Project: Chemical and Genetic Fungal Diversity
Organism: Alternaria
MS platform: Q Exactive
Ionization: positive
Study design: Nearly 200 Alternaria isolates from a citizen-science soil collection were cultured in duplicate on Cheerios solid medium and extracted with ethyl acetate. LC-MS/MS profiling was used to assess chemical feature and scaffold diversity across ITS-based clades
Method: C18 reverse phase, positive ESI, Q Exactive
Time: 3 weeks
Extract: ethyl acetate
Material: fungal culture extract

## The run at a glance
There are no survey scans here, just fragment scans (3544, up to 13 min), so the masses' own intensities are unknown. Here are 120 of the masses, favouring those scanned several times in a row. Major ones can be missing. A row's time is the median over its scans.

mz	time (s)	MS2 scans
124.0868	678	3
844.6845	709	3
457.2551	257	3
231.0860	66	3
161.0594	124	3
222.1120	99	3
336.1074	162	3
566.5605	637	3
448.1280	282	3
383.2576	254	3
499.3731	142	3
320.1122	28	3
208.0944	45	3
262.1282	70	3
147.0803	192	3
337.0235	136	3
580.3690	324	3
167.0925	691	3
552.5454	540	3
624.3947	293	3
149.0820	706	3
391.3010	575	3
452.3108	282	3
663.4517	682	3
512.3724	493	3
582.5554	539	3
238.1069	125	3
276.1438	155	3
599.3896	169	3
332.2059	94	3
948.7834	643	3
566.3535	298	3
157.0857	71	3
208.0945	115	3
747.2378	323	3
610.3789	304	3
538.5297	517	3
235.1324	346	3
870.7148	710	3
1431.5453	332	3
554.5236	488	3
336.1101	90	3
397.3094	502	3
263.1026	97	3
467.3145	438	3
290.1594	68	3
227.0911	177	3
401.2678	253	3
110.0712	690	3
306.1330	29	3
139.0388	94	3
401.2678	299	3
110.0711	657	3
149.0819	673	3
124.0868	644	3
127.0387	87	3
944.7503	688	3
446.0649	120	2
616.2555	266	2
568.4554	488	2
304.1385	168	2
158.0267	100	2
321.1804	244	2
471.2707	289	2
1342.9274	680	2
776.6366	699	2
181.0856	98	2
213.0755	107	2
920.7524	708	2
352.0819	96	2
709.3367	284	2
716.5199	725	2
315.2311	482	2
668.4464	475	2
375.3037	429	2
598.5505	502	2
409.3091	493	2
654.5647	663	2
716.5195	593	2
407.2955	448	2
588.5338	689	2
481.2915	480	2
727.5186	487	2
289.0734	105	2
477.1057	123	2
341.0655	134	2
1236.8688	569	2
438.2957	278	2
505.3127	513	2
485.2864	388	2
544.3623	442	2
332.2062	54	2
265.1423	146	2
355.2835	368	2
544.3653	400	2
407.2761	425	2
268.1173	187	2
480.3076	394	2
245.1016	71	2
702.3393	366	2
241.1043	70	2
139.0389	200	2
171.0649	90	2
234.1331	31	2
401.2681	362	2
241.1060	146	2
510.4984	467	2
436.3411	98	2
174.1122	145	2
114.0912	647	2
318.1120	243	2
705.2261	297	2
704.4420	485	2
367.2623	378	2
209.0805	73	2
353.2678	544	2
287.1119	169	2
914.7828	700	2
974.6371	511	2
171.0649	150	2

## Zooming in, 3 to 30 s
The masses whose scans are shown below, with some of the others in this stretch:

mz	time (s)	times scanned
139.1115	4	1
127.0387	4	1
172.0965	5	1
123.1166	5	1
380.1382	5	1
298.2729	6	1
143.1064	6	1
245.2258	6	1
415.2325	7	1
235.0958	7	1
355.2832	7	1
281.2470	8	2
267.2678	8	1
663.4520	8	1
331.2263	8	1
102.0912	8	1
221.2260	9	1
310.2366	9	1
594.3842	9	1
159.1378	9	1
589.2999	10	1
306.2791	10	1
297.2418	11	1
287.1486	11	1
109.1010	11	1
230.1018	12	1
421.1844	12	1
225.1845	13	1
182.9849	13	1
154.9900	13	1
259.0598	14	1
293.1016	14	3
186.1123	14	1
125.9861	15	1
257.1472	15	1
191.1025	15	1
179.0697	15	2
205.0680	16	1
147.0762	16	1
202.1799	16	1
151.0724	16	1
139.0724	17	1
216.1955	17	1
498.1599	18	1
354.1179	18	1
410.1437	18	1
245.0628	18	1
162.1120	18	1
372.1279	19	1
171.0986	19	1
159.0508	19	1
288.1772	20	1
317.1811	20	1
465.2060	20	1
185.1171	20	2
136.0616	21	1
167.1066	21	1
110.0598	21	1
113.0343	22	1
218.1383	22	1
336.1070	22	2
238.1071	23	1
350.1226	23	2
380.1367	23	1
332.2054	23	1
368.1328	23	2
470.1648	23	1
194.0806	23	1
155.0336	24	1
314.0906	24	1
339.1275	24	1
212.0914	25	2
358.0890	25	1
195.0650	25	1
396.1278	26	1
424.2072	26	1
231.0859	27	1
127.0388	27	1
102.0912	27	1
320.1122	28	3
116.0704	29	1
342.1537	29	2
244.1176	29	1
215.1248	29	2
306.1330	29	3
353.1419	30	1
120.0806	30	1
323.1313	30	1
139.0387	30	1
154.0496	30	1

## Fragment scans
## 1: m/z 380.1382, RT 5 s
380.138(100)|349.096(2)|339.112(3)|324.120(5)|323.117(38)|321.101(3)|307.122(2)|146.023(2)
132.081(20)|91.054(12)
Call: Formula C24H17N3O2, ion [M+H]+. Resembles Benzomalvin B (CN1C(=O)c2ccccc2-n2c(nc3ccccc3c2=O)C1=Cc1ccccc1) but not peak for peak; possibly an isomer.

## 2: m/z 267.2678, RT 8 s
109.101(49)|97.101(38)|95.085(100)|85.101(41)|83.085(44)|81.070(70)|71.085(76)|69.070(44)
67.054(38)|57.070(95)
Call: Ion formula C18H35O+; adduct and structure open. Confidence 1.00. Likely class: Fatty Acyls.

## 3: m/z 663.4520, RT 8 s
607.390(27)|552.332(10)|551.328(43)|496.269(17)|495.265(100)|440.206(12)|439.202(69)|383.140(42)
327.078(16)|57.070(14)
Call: [M+H]+ of Tris(2,4-di-tert-butylphenyl)phosphate (C42H63O4P); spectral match. c1(OP(=O)(Oc2ccc(C(C)(C)C)cc2C(C)(C)C)Oc2ccc(C(C)(C)C)cc2C(C)(C)C)ccc(C(C)(C)C)cc1C(C)(C)C

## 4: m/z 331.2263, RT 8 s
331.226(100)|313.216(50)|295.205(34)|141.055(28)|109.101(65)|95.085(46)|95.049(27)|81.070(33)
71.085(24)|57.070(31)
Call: Ion formula C21H31O3+; adduct and structure open. Confidence 1.00. Likely class: Prenol lipids.

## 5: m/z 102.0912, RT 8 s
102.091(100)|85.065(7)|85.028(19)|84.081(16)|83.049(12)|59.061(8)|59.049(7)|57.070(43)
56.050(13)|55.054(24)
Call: Ion formula C5H12NO+; adduct and structure open. Confidence 1.00.

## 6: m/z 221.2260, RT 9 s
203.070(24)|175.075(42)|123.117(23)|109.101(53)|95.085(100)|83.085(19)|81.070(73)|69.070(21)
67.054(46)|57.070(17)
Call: Ion formula C16H29+; adduct and structure open. Confidence 0.99.
Chance of each structure for C16H30O [M+H-H2O]+:
0.05 hexadeca-1,3-dien-6-ol, C=CC=CCC(O)CCCCCCCCCC
0.95 something else

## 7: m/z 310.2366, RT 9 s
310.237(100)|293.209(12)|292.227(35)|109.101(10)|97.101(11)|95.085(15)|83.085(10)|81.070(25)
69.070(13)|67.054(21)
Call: Ion formula C18H32NO3+; adduct and structure open. Confidence 0.99.

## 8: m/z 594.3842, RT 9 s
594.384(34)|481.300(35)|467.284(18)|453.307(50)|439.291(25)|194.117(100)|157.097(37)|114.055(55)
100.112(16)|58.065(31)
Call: Tentative: Destruxin B (C30H51N5O7, [M+H]+), C1(=O)CCNC(=O)C(C)N(C)C(=O)C(C(C)C)N(C)C(=O)C(C(C)CC)NC(=O)C2CCCN2C(=O)C(CC(C)C)O1, or a close isomer. Class: Organic acids and derivatives / Peptidomimetics.

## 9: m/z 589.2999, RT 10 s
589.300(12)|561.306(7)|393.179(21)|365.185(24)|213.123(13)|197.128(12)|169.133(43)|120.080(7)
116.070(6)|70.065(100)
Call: C33H41N4O6+; most likely C33H40N4O6 as [M+H]+. No structure assigned. Confidence 0.98. Likely class: Peptidomimetics.
Chance of each structure for C33H40N4O6 [M+H]+:
0.21 CC(C)C1NC(=O)C2CCCN2C(=O)C(Cc2ccccc2)NC(=O)C(Cc2ccccc2)OC(=O)C2CCCN2C1=O (in silico)
0.79 something else

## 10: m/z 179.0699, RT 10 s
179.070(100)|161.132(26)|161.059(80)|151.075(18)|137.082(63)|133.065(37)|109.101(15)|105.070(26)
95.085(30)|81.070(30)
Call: Losses from the precursor: H2O to 161.059, CO to 151.075, CH2O2 to 133.065, C2H2O3 to 105.070. C10H11O3+; most likely C10H10O3 as [M+H]+. No structure assigned. Confidence 0.85.

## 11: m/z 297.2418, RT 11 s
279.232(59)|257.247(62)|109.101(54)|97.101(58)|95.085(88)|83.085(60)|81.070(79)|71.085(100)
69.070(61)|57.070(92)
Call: Ion formula C18H33O3+; adduct and structure open. May be an in-source fragment. Confidence 1.00.

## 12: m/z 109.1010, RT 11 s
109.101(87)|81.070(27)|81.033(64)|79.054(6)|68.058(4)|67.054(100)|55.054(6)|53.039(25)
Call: Ion formula C8H13+; adduct and structure open. May be an in-source fragment. Confidence 1.00.

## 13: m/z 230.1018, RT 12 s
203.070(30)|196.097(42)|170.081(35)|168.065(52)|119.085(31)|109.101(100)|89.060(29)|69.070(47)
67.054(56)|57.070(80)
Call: Ion formula C10H16NO5+; adduct and structure open. Confidence 0.97.

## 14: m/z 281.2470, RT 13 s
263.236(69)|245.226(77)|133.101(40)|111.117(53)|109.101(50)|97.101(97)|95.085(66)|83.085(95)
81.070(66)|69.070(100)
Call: Ion formula C18H33O2+; adduct and structure open. Confidence 1.00. Likely class: Fatty Acyls.

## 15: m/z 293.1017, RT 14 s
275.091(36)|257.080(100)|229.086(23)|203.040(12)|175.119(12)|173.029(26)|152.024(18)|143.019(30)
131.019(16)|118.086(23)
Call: Losses from the precursor: H2O to 275.091, 2 H2O to 257.080, CH2O2 + H2O to 229.086. Tentatively Altenuene, COc1cc(O)c2c(c1)C1=CC(O)C(O)CC1(C)OC2=O or a related isomer (C15H16O6, [M+H]+). Confidence 0.69.
Chance of each structure for C15H16O6 [M+H]+:
0.26 Altenuene, COc1cc(O)c2c(c1)C1=CC(O)C(O)CC1(C)OC2=O
0.74 something else

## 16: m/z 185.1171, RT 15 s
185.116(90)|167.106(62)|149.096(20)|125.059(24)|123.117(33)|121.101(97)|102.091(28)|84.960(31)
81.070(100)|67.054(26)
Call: C10H17O3+; most likely C10H16O3 as [M+H]+. No structure assigned. Confidence 0.91.

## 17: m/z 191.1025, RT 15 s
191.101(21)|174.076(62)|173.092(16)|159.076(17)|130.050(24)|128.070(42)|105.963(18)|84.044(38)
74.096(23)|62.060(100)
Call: C7H15N2O4+; most likely C7H14N2O4 as [M+H]+. No structure assigned. Confidence 0.98. Likely class: Carboxylic acids and derivatives.
Chance of each structure for C7H14N2O4 [M+H]+:
0.23 n5-(2-hydroxyethyl)-l-glutamine, NC(CCC(=O)NCCO)C(=O)O
0.09 2-amino-5-(2-aminoethoxy)-5-oxopentanoic acid, NCCOC(=O)CCC(N)C(=O)O
0.68 something else

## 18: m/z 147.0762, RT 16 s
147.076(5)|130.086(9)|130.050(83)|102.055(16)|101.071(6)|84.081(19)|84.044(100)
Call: C5H10N2O3, seen as [M+H]+. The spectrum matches Glutamine, NC(=O)CCC(N)C(=O)O (MSI level 2).

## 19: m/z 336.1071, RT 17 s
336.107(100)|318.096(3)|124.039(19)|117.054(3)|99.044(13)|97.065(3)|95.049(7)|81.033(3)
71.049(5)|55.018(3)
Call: Ion formula C16H18NO7+; adduct and structure open. Confidence 0.93.

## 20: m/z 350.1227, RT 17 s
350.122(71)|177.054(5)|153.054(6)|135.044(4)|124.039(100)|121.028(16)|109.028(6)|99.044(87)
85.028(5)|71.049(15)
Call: Ion formula C17H20NO7+; adduct and structure open. Confidence 0.98.

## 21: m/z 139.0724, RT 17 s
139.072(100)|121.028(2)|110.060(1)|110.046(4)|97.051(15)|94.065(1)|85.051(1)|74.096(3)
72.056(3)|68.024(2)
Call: Ion formula C4H7N6+; adduct and structure open. May be an in-source fragment. Confidence 0.97.

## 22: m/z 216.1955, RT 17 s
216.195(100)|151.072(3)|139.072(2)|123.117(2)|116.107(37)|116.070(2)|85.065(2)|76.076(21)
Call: C12H26NO2+; most likely C12H25NO2 as [M+H]+. No structure assigned. Confidence 0.98.

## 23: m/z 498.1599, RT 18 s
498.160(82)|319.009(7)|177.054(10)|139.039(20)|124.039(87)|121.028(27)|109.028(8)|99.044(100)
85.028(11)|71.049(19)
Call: Tentative composition C22H28NO12+. Confidence 0.89.

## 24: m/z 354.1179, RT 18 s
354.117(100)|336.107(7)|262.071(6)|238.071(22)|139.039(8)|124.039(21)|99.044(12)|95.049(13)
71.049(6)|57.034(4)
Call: Tentative composition C16H20NO8+. Confidence 0.81.

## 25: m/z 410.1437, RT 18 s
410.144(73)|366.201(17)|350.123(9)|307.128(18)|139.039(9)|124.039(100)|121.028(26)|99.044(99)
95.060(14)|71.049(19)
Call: C19H24NO9+; most likely C19H24NO9 as [M]+. No structure assigned. Confidence 0.72.
Chance of each structure for C19H24NO9 [M]+:
0.38 CCOC(=O)c1ccc[n+](C2OC(COC(C)=O)C(OC(C)=O)C2OC(C)=O)c1
0.62 something else

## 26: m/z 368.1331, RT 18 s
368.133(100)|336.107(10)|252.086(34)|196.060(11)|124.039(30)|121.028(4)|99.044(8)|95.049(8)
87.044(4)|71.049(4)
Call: Ion formula C17H22NO8+; adduct and structure open. Another ion of the same compound would help confirm this. Confidence 0.91.

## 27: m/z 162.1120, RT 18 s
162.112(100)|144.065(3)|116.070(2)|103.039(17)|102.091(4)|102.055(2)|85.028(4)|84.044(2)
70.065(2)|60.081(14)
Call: Ion formula C7H16NO3+; adduct and structure open. Confidence 1.00.

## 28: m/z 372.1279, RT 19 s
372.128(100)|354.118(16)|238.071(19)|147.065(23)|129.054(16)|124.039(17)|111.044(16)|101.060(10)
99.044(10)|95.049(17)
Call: Ion formula C16H22NO9+; adduct and structure open. Confidence 0.91.

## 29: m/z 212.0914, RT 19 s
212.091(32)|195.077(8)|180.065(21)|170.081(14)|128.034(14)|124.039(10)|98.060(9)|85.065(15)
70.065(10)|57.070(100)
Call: Ion formula C10H14NO4+; adduct and structure open. Confidence 1.00.

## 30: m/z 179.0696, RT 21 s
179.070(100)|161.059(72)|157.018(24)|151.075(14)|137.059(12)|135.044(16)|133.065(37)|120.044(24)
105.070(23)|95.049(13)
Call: Ion formula C10H11O3+; adduct and structure open. Confidence 1.00.

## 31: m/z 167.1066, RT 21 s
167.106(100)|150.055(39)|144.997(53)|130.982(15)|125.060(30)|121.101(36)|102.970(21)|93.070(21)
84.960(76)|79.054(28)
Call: Losses from the precursor: C3H6 to 125.060. Ion formula C10H15O2+; adduct and structure open.

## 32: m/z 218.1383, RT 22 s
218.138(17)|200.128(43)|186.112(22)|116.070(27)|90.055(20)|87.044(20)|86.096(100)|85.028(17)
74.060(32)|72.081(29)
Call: Ion formula C10H20NO4+; adduct and structure open. Confidence 0.99.

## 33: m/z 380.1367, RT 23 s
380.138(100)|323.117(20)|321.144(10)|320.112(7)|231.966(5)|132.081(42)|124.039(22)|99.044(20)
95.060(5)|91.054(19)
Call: Small ions: 132.081 C9H10N+, 124.039 C6H6NO2+, 99.044 C5H7O2+, 95.060 C5H7N2+, 91.054 C7H7+. Possible markers: 91.054 (benzyl or tropylium).

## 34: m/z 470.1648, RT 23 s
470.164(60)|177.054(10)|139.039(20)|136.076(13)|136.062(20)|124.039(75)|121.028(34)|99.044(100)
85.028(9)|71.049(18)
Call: Tentative composition C21H28NO11+. Confidence 0.60.

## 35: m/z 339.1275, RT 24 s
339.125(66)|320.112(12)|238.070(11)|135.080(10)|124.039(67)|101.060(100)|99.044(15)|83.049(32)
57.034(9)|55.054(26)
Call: Small ions: 124.039 C6H6NO2+, 101.060 C5H9O2+, 99.044 C5H7O2+, 83.049 C5H7O+, 55.054 C4H7+.

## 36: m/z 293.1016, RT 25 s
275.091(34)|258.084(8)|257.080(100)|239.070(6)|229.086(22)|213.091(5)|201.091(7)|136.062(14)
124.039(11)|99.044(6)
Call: Tentative: Altenuene (C15H16O6, [M+H]+), COc1cc(O)c2c(c1)C1=CC(O)C(O)CC1(C)OC2=O, or a close isomer.

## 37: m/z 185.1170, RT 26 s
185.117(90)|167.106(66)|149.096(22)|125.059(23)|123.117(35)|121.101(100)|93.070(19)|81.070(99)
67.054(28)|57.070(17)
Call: C10H17O3+; most likely C10H16O3 as [M+H]+. No structure assigned. Confidence 0.93.

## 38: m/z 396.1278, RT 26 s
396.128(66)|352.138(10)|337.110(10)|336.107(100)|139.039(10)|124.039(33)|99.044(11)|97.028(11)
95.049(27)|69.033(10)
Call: Losses from the precursor: CO2 to 352.138, C2H4O2 to 336.107. Small ions: 124.039 C6H6NO2+, 99.044 C5H7O2+, 97.028 C5H5O2+, 95.049 C6H7O+, 69.033 C4H5O+. Tentative formulas, best first: C18H22NO9+, score 0.89.

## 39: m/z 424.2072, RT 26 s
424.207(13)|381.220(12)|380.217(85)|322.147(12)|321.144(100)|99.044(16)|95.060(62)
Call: Losses from the precursor: CO2 to 380.217. Small ions: 99.044 C5H7O2+, 95.060 C5H7N2+. Tentative formulas, best first: C20H30N3O7+, score 0.53. The first would be C20H29N3O7 as [M+H]+.

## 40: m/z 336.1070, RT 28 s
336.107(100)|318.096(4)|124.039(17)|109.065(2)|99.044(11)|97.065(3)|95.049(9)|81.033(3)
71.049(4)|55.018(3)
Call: Ion formula C16H18NO7+; adduct and structure open. Confidence 0.93.

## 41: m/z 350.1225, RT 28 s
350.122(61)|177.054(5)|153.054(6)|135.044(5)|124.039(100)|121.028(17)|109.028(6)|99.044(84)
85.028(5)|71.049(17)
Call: Ion formula C17H20NO7+; adduct and structure open. Confidence 0.98.

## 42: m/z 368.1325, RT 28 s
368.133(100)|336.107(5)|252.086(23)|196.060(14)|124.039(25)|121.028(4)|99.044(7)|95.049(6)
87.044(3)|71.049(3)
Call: Losses from the precursor: CH4O to 336.107. Tentative composition C17H22NO8+. Another ion of the same compound would help confirm this. Confidence 0.74.

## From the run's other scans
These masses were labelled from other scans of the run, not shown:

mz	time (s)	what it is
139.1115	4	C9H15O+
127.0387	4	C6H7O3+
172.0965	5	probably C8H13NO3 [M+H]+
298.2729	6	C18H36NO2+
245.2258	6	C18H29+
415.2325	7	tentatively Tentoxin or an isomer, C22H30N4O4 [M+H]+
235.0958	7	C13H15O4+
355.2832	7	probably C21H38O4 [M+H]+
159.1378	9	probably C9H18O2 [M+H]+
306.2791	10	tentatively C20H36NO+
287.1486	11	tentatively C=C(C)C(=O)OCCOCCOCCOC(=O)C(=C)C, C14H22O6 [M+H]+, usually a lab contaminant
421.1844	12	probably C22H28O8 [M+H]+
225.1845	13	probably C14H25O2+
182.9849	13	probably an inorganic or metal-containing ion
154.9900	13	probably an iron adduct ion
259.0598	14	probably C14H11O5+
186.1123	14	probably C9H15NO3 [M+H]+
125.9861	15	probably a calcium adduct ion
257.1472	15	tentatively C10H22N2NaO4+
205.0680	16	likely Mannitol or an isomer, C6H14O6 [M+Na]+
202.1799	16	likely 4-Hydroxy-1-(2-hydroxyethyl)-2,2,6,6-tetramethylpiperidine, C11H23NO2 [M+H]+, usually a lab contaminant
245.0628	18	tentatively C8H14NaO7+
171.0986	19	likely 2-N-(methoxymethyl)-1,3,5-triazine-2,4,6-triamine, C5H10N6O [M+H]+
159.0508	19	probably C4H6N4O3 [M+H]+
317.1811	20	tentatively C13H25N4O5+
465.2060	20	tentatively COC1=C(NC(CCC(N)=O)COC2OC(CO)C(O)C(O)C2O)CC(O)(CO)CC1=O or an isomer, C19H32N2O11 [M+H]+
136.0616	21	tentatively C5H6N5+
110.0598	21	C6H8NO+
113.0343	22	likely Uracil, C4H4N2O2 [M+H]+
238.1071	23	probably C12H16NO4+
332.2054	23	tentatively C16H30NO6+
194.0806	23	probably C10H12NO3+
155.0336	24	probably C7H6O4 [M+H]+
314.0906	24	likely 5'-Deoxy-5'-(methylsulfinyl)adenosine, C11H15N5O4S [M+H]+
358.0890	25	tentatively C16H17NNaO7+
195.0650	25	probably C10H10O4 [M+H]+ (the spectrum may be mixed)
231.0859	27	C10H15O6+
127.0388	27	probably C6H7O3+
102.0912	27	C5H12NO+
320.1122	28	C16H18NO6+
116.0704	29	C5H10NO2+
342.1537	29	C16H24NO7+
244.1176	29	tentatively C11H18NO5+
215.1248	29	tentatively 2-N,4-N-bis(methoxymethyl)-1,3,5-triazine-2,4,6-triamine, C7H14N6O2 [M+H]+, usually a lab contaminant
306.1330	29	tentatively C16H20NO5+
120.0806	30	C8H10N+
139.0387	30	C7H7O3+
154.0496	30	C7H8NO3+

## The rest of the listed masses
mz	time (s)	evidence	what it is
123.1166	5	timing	probably [M+H-2H2O]+ of the molecule that gives 159.1378 (C9H18O2)
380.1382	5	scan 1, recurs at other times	tentatively Benzomalvin B or an isomer, C24H17N3O2 [M+H]+ (perhaps background, or a peak's tail)
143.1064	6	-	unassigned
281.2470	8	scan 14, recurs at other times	C18H33O2+ (perhaps background, or a peak's tail)
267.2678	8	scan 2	C18H35O+
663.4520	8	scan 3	putatively Tris(2,4-di-tert-butylphenyl)phosphate, C42H63O4P [M+H]+, usually a lab contaminant
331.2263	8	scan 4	C21H31O3+
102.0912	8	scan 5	C5H12NO+
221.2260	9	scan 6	C16H29+
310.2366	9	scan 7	C18H32NO3+
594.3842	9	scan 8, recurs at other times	tentatively Destruxin B or an isomer, C30H51N5O7 [M+H]+ (perhaps background, or a peak's tail)
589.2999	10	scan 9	probably C33H40N4O6 [M+H]+
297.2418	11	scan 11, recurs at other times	C18H33O3+ (perhaps background, or a peak's tail)
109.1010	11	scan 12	C8H13+
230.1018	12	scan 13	C10H16NO5+
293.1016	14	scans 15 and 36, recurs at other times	tentatively Altenuene or an isomer, C15H16O6 [M+H]+ (perhaps background, or a peak's tail)
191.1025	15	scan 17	probably C7H14N2O4 [M+H]+
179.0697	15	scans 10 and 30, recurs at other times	probably C10H10O3 [M+H]+ (perhaps background, or a peak's tail)
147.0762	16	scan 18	putatively Glutamine, C5H10N2O3 [M+H]+
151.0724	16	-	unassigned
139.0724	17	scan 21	C4H7N6+
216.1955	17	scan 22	probably C12H25NO2 [M+H]+
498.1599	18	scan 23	tentatively C22H28NO12+
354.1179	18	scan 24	tentatively C16H20NO8+
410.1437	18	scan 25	probably C19H24NO9 [M]+
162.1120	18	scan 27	C7H16NO3+
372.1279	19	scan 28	C16H22NO9+
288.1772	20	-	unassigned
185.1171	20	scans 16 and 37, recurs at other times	probably C10H16O3 [M+H]+ (perhaps background, or a peak's tail)
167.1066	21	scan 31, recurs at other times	probably C10H15O2+ (perhaps background, or a peak's tail)
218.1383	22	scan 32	C10H20NO4+
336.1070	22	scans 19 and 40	C16H18NO7+
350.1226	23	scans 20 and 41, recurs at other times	C17H20NO7+ (perhaps background, or a peak's tail)
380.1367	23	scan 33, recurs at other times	unassigned (perhaps background, or a peak's tail)
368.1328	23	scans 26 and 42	probably C17H22NO8+
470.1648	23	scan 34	tentatively C21H28NO11+
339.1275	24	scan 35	unassigned
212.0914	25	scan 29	C10H14NO4+
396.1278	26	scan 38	unassigned
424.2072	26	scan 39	unassigned
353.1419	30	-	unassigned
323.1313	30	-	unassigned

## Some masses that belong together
- At 9 s, 2 masses probably come from one molecule, C9H18O2: 159.1378 [M+H]+ and 123.1166 [M+H-2H2O]+.